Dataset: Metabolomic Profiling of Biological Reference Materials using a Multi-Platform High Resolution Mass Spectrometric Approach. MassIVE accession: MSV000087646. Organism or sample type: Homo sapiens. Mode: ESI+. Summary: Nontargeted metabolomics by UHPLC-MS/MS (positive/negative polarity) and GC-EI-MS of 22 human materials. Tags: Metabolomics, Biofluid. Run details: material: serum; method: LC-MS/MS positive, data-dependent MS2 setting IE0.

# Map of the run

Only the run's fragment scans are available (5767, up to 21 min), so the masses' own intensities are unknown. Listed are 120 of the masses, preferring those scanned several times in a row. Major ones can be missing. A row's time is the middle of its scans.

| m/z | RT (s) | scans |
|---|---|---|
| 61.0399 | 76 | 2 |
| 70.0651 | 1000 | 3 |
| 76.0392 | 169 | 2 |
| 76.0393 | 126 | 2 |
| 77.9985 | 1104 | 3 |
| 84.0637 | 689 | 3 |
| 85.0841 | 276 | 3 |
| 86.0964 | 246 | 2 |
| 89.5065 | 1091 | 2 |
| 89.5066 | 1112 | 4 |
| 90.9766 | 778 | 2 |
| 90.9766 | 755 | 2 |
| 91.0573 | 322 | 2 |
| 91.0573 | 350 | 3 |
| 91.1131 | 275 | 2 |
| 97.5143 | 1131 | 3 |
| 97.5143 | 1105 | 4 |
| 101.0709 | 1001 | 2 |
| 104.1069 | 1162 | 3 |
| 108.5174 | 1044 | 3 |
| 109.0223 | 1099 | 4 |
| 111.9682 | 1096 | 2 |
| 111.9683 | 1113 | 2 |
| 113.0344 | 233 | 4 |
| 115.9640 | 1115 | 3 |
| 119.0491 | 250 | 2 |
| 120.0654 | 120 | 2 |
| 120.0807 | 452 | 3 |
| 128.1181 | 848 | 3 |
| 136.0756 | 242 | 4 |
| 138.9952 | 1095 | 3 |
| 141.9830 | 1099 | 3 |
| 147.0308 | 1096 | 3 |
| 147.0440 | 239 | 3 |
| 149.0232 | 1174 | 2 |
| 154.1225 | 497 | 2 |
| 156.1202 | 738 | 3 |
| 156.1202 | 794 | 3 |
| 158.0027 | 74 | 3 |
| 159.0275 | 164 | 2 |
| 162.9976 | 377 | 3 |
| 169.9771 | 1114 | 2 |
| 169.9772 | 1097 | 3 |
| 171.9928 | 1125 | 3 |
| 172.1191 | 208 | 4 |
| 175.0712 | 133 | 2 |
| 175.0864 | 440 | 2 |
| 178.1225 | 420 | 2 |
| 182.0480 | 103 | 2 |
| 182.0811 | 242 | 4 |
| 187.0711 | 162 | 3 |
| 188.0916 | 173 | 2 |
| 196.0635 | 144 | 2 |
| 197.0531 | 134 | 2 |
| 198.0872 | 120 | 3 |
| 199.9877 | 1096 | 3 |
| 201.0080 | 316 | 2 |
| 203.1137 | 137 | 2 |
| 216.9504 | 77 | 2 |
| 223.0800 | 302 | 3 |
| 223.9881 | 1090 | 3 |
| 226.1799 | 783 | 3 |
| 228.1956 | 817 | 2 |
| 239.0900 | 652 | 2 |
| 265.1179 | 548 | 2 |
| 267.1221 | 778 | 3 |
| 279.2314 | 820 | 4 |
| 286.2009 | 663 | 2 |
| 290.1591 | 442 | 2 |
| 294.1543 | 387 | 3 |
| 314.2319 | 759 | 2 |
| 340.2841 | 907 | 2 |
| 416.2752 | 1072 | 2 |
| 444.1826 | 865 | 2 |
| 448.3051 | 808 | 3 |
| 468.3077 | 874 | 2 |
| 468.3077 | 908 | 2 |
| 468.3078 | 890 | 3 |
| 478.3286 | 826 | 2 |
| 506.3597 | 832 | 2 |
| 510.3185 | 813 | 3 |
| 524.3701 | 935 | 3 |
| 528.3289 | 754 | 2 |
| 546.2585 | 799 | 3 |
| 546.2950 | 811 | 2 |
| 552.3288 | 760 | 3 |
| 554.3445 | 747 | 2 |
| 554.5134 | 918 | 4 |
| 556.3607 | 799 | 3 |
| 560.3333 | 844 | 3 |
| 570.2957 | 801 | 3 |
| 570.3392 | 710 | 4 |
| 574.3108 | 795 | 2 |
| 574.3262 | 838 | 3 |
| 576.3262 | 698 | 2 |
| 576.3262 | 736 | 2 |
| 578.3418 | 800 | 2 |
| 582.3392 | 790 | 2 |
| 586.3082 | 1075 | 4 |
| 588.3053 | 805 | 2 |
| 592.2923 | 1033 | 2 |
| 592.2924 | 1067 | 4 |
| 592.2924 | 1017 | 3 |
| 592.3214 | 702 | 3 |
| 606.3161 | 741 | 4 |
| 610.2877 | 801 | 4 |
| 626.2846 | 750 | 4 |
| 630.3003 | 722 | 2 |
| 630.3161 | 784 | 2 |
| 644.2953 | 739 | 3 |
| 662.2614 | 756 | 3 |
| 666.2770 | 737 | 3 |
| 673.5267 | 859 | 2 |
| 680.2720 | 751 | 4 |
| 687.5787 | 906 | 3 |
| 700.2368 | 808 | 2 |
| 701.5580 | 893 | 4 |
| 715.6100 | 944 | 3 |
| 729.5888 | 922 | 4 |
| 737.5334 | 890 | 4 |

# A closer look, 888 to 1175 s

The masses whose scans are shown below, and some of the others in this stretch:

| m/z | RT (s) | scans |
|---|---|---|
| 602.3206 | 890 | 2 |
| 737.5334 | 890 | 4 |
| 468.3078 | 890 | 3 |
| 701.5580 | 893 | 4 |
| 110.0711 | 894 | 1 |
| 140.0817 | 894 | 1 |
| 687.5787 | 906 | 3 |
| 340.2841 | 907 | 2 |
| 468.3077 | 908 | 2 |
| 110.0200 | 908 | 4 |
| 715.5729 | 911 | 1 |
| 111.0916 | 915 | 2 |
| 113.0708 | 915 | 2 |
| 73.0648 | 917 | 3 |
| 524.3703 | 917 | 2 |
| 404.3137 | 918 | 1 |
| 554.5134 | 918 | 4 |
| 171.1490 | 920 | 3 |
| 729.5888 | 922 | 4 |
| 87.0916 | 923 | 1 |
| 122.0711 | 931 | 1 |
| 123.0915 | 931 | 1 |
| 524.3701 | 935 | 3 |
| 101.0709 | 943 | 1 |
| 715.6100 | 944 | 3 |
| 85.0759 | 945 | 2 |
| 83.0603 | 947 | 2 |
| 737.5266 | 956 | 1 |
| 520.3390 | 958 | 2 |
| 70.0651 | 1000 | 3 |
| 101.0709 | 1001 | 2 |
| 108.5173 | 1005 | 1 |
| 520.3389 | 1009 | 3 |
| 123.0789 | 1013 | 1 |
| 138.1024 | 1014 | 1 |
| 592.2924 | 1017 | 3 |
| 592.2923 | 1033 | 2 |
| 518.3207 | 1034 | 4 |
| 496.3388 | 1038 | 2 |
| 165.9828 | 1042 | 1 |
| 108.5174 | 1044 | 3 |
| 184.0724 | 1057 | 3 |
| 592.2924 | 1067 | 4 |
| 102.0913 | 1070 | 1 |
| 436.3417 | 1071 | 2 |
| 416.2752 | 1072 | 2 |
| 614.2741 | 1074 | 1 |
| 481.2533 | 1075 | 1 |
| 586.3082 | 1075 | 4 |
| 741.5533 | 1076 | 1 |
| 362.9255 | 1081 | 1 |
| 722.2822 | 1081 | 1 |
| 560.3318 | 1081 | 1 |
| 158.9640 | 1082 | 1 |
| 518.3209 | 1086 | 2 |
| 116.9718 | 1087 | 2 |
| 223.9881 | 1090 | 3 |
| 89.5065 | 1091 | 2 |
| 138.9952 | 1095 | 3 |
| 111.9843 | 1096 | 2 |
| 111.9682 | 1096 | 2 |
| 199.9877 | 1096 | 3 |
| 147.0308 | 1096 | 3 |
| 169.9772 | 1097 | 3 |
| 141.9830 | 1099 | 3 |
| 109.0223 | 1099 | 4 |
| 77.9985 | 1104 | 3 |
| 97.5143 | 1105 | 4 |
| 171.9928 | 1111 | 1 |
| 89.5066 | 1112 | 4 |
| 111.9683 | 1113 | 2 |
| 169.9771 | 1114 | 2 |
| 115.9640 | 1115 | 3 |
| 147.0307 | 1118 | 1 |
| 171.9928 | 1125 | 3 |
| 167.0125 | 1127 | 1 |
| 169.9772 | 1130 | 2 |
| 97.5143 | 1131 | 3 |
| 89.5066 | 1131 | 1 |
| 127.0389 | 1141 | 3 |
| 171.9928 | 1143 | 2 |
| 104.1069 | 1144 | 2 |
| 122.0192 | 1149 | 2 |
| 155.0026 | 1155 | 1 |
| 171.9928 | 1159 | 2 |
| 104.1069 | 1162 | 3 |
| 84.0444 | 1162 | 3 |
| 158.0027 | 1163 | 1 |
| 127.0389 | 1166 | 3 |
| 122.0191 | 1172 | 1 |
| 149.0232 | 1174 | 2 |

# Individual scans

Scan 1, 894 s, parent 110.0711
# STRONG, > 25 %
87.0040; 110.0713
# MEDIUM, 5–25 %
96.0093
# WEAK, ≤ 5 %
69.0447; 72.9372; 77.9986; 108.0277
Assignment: Best ion formula, uncertain: C5H8N3+. A better scan would help confirm this. Much of the strong signal is not assigned to this ion.

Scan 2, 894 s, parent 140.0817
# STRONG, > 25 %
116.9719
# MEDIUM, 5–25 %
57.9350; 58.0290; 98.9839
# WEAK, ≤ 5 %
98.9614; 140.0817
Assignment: Ion C6H10N3O+, likely [M+H]+ of C6H9N3O; structure open. Much of the strong signal is not assigned to this ion.

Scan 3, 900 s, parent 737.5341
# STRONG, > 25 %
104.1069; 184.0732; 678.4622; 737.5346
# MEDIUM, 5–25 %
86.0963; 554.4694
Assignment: Precursor loses C3H9N to 678.4622. Low-mass fragments fit 104.1069 C5H14NO+, 86.0963 C5H12N+. Often a marker: 104.1069 (choline); isomers are possible.

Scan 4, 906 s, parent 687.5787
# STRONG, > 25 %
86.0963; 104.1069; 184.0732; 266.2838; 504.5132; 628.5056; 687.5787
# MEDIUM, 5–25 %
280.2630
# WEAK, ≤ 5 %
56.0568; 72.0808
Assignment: Probably SM 34:0;O2, C39H81N2O6P, as [M+H-H2O]+. Confidence 0.83.
Peak assignments: 687.5787 C39H80N2O5P+ (precursor) | 628.5056 C36H71NO5P+ (loss of C3H9N) | 504.5132 C34H66NO+ | 280.2630 C18H34NO+ | 266.2838 C18H36N+ | 184.0732 C5H15NO4P+ | 104.1069 C5H14NO+ | 86.0963 C5H12N+ | 72.0808 C4H10N+

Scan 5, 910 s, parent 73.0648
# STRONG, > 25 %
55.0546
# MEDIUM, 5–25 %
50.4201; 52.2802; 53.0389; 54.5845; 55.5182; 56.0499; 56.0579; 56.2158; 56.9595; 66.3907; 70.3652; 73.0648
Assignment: Ion C4H9O+, likely [M+H]+ of C4H8O; structure open. Confidence 0.94. Likely class: Organooxygen compounds.
Chance of each structure for C4H8O [M+H]+: 29% 2-methylpropanal, CC(C)C=O | 16% Butanone, CCC(C)=O | 14% Butanal, CCCC=O | 41% something else
Peak assignments: 73.0648 C4H9O+ (precursor) | 55.0546 C4H7+ (loss of H2O)

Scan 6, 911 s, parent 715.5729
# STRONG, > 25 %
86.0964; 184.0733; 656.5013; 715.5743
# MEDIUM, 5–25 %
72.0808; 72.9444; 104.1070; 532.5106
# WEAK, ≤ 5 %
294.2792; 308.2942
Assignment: Probably SM 35:2;O2, C40H79N2O6P, as [M+H]+. Confidence 0.85.
Peak assignments: 715.5743 C40H80N2O6P+ (precursor) | 656.5013 C37H71NO6P+ (loss of C3H9N) | 294.2792 C19H36NO+ | 184.0733 C5H15NO4P+ | 104.1070 C5H14NO+ | 86.0964 C5H12N+ | 72.0808 C4H10N+

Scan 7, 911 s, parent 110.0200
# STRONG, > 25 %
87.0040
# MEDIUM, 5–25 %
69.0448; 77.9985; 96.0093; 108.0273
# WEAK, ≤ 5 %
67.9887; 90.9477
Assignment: Reads as inorganic or metal-containing ion. Confidence 0.92.

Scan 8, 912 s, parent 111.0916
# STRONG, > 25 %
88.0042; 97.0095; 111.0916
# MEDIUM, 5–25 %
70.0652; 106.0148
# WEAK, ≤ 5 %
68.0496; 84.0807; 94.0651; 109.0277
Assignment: The ion is C6H11N2+. A better scan would help confirm this. Much of the strong signal is not assigned to this ion.

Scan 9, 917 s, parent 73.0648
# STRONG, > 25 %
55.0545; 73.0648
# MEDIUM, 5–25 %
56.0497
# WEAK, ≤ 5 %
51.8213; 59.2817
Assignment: Ion C4H9O+, likely [M+H]+ of C4H8O; structure open. Confidence 0.95. Likely class: Organooxygen compounds.
Chance of each structure for C4H8O [M+H]+: 29% 2-methylpropanal, CC(C)C=O | 16% Butanone, CCC(C)=O | 14% Butanal, CCCC=O | 41% something else
Peak assignments: 73.0648 C4H9O+ (precursor) | 55.0545 C4H7+ (loss of H2O)

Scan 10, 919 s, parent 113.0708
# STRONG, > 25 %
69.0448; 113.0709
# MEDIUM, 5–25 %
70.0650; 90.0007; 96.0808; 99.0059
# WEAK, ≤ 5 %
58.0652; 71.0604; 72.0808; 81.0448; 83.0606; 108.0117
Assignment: Ion C5H9N2O+, likely [M+H]+ of C5H8N2O; structure open. Confidence 0.88.
Chance of each structure for C5H8N2O [M+H]+: 45% OCCn1ccnc1 | 55% something else
Peak assignments: 113.0709 C5H9N2O+ (precursor) | 83.0606 C4H7N2+ (loss of CH2O) | 81.0448 C4H5N2+ (loss of CH4O) | 71.0604 C3H7N2+ (loss of C2H2O) | 70.0650 C4H8N+ (loss of HNCO) | 69.0448 C3H5N2+ (loss of C2H4O) | 58.0652 C3H8N+ (loss of C2HNO)

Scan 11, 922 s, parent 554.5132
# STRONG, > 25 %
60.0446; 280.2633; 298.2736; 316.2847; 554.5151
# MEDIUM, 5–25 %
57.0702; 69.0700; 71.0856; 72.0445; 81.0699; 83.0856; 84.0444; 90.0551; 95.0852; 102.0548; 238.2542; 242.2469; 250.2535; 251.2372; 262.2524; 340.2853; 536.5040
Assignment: Probably Cer 34:1;O3, C34H67NO4, as [M+H]+. Confidence 0.74.
Peak assignments: 554.5151 C34H68NO4+ (precursor) | 536.5040 C34H66NO3+ (loss of H2O) | 340.2853 C20H38NO3+ | 316.2847 C18H38NO3+ | 298.2736 C18H36NO2+ | 280.2633 C18H34NO+ | 262.2524 C18H32N+ | 251.2372 C17H31O+ | 250.2535 C17H32N+ | 242.2469 C15H32NO+ | 102.0548 C4H8NO2+ | 95.0852 C7H11+ | 90.0551 C3H8NO2+ | 84.0444 C4H6NO+ | 83.0856 C6H11+ | 81.0699 C6H9+ | 72.0445 C3H6NO+ | 71.0856 C5H11+ | 69.0700 C5H9+ | 60.0446 C2H6NO+ | 57.0702 C4H9+

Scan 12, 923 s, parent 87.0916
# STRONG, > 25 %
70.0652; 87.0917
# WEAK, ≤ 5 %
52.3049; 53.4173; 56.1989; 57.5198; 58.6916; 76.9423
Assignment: Ion C4H11N2+, likely [M+H]+ of C4H10N2; structure open. Confidence 0.76.
Peak assignments: 87.0917 C4H11N2+ (precursor) | 70.0652 C4H8N+ (loss of NH3)

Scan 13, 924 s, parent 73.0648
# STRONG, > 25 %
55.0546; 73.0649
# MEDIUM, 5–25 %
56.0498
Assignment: Ion C4H9O+, likely [M+H]+ of C4H8O; structure open. Confidence 0.95. Likely class: Organooxygen compounds.
Chance of each structure for C4H8O [M+H]+: 29% 2-methylpropanal, CC(C)C=O | 16% Butanone, CCC(C)=O | 14% Butanal, CCCC=O | 41% something else
Peak assignments: 73.0649 C4H9O+ (precursor) | 55.0546 C4H7+ (loss of H2O)

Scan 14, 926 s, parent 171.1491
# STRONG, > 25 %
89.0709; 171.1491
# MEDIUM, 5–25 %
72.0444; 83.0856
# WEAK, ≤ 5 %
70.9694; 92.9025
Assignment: [M+H]+ of C9H18N2O; a weak lead is 3-Cyclohexyl-1,1-dimethylurea, CN(C)C(=O)NC1CCCCC1 or something close to it. Confidence 0.58.
Chance of each structure for C9H18N2O [M+H]+: 33% 3-Cyclohexyl-1,1-dimethylurea, CN(C)C(=O)NC1CCCCC1 | 67% something else
Peak assignments: 171.1491 C9H19N2O+ (precursor) | 89.0709 C3H9N2O+ (loss of C6H10) | 83.0856 C6H11+ (loss of C3H8N2O) | 72.0444 C3H6NO+ (loss of C6H13N)

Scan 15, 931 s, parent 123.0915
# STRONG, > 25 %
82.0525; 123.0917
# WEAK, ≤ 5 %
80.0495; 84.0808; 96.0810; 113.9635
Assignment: Ion C7H11N2+, likely [M+H]+ of C7H10N2; structure open. Confidence 0.80.
Chance of each structure for C7H10N2 [M+H]+: 26% N-prop-2-enyl-1H-pyrrol-2-amine, C=CCNc1ccc[nH]1 | 11% N-prop-2-enyl-1H-pyrrol-3-amine, C=CCNc1cc[nH]c1 | 4% N-prop-2-enylpyrrol-1-amine, C=CCNn1cccc1 | 59% something else
Peak assignments: 123.0917 C7H11N2+ (precursor) | 96.0810 C6H10N+ (loss of HCN) | 84.0808 C5H10N+ (loss of C2HN) | 80.0495 C5H6N+ (loss of C2H5N)

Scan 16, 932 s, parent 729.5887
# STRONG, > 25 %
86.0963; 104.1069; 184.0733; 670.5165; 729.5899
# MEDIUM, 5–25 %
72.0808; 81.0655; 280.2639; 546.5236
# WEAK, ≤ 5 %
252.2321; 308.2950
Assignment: Probably SM 36:2;O2, C41H81N2O6P, as [M+H]+. Confidence 0.89.
Peak assignments: 729.5899 C41H82N2O6P+ (precursor) | 670.5165 C38H73NO6P+ (loss of C3H9N) | 546.5236 C36H68NO2+ | 308.2950 C20H38NO+ | 280.2639 C18H34NO+ | 184.0733 C5H15NO4P+ | 104.1069 C5H14NO+ | 86.0963 C5H12N+ | 72.0808 C4H10N+

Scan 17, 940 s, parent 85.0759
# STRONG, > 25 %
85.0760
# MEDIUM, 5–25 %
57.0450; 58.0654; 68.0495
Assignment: The ion is C4H9N2+. Confidence 1.00.
Chance of each structure for C4H8N2 [M+H]+: 23% 4-aminobutanenitrile, N#CCCCN | 4% 3,4-dihydro-2H-pyrrol-5-amine, NC1=NCCC1 | 73% something else
Peak assignments: 85.0760 C4H9N2+ (precursor) | 68.0495 C4H6N+ (loss of NH3) | 58.0654 C3H8N+ (loss of HCN) | 57.0450 C2H5N2+ (loss of C2H4)

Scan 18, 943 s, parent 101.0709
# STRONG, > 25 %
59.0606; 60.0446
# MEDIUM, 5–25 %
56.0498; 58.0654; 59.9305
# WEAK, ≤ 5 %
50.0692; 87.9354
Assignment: The ion is C4H9N2O+. Confidence 1.00.
Peak assignments: 60.0446 C2H6NO+ (loss of C2H3N) | 59.0606 C2H7N2+ (loss of C2H2O) | 58.0654 C3H8N+ (loss of HNCO) | 56.0498 C3H6N+ (loss of CH3NO)

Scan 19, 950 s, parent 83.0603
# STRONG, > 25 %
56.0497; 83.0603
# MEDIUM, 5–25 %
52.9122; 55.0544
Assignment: Ion C4H7N2+, likely [M+H]+ of C4H6N2; structure open. Confidence 0.99. Likely class: Azoles.
Chance of each structure for C4H6N2 [M+H]+: 41% Fomepizole, Cc1cn[nH]c1 | 9% 1-Methylimidazole, Cn1ccnc1 | 7% 4-methylimidazole, Cc1cnc[nH]1 | 43% something else
Peak assignments: 83.0603 C4H7N2+ (precursor) | 56.0497 C3H6N+ (loss of HCN)

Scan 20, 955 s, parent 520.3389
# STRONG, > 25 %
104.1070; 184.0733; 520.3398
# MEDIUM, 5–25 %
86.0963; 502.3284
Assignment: Lipid: LPC 18:2 (C26H50NO7P, [M+H]+).
Peak assignments: 520.3398 C26H51NO7P+ (precursor) | 502.3284 C26H49NO6P+ (loss of H2O) | 184.0733 C5H15NO4P+ | 104.1070 C5H14NO+ | 86.0963 C5H12N+

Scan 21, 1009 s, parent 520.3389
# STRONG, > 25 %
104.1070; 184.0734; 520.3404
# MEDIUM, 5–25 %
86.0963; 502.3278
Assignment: Fragments are those of a lysophosphatidylcholine. Mass fits LPC 18:2, C26H50NO7P, as [M+H]+.
Peak assignments: 520.3404 C26H51NO7P+ (precursor) | 502.3278 C26H49NO6P+ (loss of H2O) | 184.0734 C5H15NO4P+ | 104.1070 C5H14NO+ | 86.0963 C5H12N+

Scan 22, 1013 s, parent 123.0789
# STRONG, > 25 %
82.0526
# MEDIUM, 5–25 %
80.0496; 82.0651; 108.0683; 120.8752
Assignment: Low-mass fragments fit 82.0651 C5H8N+, 80.0496 C5H6N+.

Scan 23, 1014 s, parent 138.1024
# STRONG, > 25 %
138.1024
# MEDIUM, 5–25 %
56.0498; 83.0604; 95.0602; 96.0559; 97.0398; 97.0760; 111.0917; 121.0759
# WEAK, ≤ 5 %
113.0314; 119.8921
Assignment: The ion is C7H12N3+. Confidence 1.00.
Peak assignments: 138.1024 C7H12N3+ (precursor) | 121.0759 C7H9N2+ (loss of NH3) | 111.0917 C6H11N2+ (loss of HCN) | 97.0760 C5H9N2+ (loss of C2H3N) | 96.0559 C4H6N3+ (loss of C3H6) | 95.0602 C5H7N2+ (loss of C2H5N) | 83.0604 C4H7N2+ (loss of C3H5N) | 56.0498 C3H6N+ (loss of C4H6N2)

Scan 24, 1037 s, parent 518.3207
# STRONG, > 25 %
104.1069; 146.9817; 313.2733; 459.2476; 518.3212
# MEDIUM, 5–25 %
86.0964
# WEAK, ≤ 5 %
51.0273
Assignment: Lipid LPC 16:0 (C24H50NO7P, [M+Na]+), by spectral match. Branching and the place of the chain on the backbone are not determined. Compound class: lysophosphatidylcholine.
Peak assignments: 518.3212 C24H50NNaO7P+ (precursor) | 459.2476 C21H41NaO7P+ (loss of C3H9N) | 313.2733 C19H37O3+ | 146.9817 C2H5NaO4P+ | 104.1069 C5H14NO+ | 86.0964 C5H12N+

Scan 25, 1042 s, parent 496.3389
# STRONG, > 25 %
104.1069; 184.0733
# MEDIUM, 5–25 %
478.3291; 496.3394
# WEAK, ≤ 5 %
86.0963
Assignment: LPC 16:0, C24H50NO7P, [M+H]+; lysophosphatidylcholine by its class-specific fragments. The spectrum gives chain length, not branching or attachment site.
Peak assignments: 496.3394 C24H51NO7P+ (precursor) | 478.3291 C24H49NO6P+ (loss of H2O) | 184.0733 C5H15NO4P+ | 104.1069 C5H14NO+ | 86.0963 C5H12N+

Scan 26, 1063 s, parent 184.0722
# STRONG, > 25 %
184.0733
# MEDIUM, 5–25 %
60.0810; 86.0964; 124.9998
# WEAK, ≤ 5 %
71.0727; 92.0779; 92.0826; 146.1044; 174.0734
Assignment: Phosphocholine, C[N+](C)(C)CCOP(=O)([O-])O; C5H15NO4P, [M]+. No standard was run. Confidence 0.95.
Chance of each structure for C5H14NO4P [M]+: 95% Phosphocholine, C[N+](C)(C)CCOP(=O)([O-])O | 5% something else
Peak assignments: 184.0733 C5H15NO4P+ (precursor) | 124.9998 C2H6O4P+ (loss of C3H9N) | 86.0964 C5H12N+ (loss of H3PO4) | 60.0810 C3H10N+ protonated trimethylamine

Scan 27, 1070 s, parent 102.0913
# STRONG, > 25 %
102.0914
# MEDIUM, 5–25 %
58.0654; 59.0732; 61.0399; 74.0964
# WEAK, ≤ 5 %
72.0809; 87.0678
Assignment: The ion is C5H12NO+. A better scan would help confirm this. Confidence 0.95.
Peak assignments: 102.0914 C5H12NO+ (precursor) | 74.0964 C4H12N+ (loss of CO) | 72.0809 C4H10N+ (loss of CH2O) | 58.0654 C3H8N+ (loss of C2H4O)

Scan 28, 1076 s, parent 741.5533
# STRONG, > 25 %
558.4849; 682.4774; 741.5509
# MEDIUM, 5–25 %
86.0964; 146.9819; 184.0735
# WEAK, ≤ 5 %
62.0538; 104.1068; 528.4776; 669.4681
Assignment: Ion C39H79N2NaO7P+, likely [M+Na]+ of C39H79N2O7P; structure open. Confidence 0.97. Likely class: Sphingolipids.
Peak assignments: 741.5509 C39H79N2NaO7P+ (precursor) | 682.4774 C36H70NNaO7P+ (loss of C3H9N) | 558.4849 C34H65NNaO3+ | 146.9819 C2H5NaO4P+ | 86.0964 C5H12N+

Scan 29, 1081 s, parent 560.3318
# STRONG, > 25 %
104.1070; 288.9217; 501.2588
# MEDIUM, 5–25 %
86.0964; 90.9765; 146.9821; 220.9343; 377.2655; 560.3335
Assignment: Tentatively the lipid LPC 18:1;O (C26H52NO8P, [M+Na]+). Confidence 0.61.
Peak assignments: 560.3335 C26H52NNaO8P+ (precursor) | 501.2588 C23H43NaO8P+ (loss of C3H9N) | 377.2655 C21H38NaO4+ | 146.9821 C2H5NaO4P+ | 104.1070 C5H14NO+ | 86.0964 C5H12N+

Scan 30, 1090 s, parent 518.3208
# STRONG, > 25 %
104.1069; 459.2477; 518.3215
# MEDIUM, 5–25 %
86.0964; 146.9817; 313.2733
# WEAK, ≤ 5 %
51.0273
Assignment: LPC 16:0, C24H50NO7P, [M+Na]+ (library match). Compound class: lysophosphatidylcholine.
Peak assignments: 518.3215 C24H50NNaO7P+ (precursor) | 459.2477 C21H41NaO7P+ (loss of C3H9N) | 313.2733 C19H37O3+ | 146.9817 C2H5NaO4P+ | 104.1069 C5H14NO+ | 86.0964 C5H12N+

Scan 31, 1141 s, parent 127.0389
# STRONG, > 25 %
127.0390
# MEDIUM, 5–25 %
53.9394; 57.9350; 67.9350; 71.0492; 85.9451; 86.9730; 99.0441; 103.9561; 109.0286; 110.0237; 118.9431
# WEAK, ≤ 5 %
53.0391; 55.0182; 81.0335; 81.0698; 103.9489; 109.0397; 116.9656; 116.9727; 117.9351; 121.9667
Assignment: The ion is C6H7O3+. A better scan would help confirm this.

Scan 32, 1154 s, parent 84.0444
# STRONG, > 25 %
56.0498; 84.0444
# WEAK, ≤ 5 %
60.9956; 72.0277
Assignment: Ion C4H6NO+, likely [M+H]+ of C4H5NO; structure open. Confidence 0.91.
Peak assignments: 84.0444 C4H6NO+ (precursor) | 56.0498 C3H6N+ (loss of CO)

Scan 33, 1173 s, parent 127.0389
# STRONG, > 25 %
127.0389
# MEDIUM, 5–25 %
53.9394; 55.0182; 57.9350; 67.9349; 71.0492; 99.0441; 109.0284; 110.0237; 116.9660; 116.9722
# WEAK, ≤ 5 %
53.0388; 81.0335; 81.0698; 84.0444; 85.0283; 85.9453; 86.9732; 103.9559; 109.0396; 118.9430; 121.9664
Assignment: The ion is C6H7O3+.

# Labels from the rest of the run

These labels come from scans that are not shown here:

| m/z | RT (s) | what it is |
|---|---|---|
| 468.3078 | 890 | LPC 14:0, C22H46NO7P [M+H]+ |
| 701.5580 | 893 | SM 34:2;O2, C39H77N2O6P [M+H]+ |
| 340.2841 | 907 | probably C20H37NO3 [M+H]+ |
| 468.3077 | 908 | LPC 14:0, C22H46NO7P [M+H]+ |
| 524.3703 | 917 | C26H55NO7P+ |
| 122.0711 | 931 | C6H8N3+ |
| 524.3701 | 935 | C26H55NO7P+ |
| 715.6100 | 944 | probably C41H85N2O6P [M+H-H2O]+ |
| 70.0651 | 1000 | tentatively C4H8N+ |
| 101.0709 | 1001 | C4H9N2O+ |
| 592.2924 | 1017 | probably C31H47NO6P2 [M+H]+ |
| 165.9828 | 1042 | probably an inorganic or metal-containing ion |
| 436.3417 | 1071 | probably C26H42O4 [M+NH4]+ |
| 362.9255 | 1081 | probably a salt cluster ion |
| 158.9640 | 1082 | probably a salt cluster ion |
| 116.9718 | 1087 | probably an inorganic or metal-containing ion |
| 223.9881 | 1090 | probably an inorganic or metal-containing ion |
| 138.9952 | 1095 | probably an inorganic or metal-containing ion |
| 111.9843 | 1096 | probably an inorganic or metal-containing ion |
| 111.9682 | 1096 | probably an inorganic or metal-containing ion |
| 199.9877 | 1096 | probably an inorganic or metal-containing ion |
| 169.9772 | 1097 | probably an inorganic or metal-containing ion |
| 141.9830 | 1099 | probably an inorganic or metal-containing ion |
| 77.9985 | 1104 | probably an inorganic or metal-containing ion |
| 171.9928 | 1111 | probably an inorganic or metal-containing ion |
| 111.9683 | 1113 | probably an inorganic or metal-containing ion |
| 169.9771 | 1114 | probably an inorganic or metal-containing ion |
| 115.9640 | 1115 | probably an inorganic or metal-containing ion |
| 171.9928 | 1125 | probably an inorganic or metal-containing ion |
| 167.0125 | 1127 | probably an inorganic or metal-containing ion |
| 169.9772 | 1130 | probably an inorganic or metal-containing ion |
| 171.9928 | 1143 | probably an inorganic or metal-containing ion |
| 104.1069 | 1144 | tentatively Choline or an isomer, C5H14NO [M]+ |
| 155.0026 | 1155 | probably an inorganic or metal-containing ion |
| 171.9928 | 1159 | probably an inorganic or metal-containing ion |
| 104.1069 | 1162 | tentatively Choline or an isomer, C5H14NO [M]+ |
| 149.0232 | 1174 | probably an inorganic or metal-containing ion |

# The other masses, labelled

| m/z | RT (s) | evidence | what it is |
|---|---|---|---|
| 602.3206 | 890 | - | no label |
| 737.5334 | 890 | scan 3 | no label |
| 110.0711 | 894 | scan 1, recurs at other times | tentatively C5H8N3+ (the spectrum may be mixed) (perhaps background, or a peak's tail) |
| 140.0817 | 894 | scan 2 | probably C6H9N3O [M+H]+ (the spectrum may be mixed) |
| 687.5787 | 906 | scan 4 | likely SM 34:0;O2, C39H81N2O6P [M+H-H2O]+ |
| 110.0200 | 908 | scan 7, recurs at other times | probably an inorganic or metal-containing ion (perhaps background, or a peak's tail) |
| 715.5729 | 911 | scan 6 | likely SM 35:2;O2, C40H79N2O6P [M+H]+ |
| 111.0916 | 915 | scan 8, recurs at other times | probably C6H11N2+ (the spectrum may be mixed) (perhaps background, or a peak's tail) |
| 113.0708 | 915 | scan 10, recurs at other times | probably C5H8N2O [M+H]+ (perhaps background, or a peak's tail) |
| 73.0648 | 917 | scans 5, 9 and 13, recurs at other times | probably C4H8O [M+H]+ (perhaps background, or a peak's tail) |
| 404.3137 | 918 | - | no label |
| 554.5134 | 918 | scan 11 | likely Cer 34:1;O3, C34H67NO4 [M+H]+ |
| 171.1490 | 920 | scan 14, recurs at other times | tentatively 3-Cyclohexyl-1,1-dimethylurea or an isomer, C9H18N2O [M+H]+ (perhaps background, or a peak's tail) |
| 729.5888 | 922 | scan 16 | likely SM 36:2;O2, C41H81N2O6P [M+H]+ |
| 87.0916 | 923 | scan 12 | probably C4H10N2 [M+H]+ |
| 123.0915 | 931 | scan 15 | probably C7H10N2 [M+H]+ |
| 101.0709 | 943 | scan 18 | C4H9N2O+ |
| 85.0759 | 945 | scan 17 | C4H9N2+ |
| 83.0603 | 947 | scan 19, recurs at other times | probably C4H6N2 [M+H]+ (perhaps background, or a peak's tail) |
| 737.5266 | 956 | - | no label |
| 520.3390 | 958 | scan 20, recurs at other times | LPC 18:2, C26H50NO7P [M+H]+ (perhaps background, or a peak's tail) |
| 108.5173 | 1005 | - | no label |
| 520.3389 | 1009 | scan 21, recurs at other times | LPC 18:2, C26H50NO7P [M+H]+ (perhaps background, or a peak's tail) |
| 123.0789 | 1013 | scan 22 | no label |
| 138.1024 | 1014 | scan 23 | C7H12N3+ |
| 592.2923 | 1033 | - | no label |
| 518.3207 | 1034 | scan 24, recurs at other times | putatively LPC 16:0, C24H50NO7P [M+Na]+ (perhaps background, or a peak's tail) |
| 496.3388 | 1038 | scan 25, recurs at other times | LPC 16:0, C24H50NO7P [M+H]+ (perhaps background, or a peak's tail) |
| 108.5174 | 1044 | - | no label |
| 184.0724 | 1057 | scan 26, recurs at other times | Phosphocholine, C5H15NO4P [M]+ (perhaps background, or a peak's tail) |
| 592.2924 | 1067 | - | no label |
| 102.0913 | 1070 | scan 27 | probably C5H12NO+ |
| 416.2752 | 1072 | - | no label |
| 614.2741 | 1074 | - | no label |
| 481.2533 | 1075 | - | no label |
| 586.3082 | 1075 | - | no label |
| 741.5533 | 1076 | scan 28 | probably C39H79N2O7P [M+Na]+ |
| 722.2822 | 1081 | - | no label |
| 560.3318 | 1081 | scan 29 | tentatively LPC 18:1;O, C26H52NO8P [M+Na]+ |
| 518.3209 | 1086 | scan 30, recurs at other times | putatively LPC 16:0, C24H50NO7P [M+Na]+ (perhaps background, or a peak's tail) |
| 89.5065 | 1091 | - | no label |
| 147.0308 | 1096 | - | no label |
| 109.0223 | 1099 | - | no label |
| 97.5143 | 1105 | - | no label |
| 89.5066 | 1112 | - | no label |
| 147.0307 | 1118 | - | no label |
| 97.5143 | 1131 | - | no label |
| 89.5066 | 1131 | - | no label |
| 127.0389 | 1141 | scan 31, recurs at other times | probably C6H7O3+ (perhaps background, or a peak's tail) |
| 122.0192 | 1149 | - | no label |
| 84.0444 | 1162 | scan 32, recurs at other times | probably C4H5NO [M+H]+ (perhaps background, or a peak's tail) |
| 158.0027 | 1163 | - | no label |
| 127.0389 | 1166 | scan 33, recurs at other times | probably C6H7O3+ (perhaps background, or a peak's tail) |
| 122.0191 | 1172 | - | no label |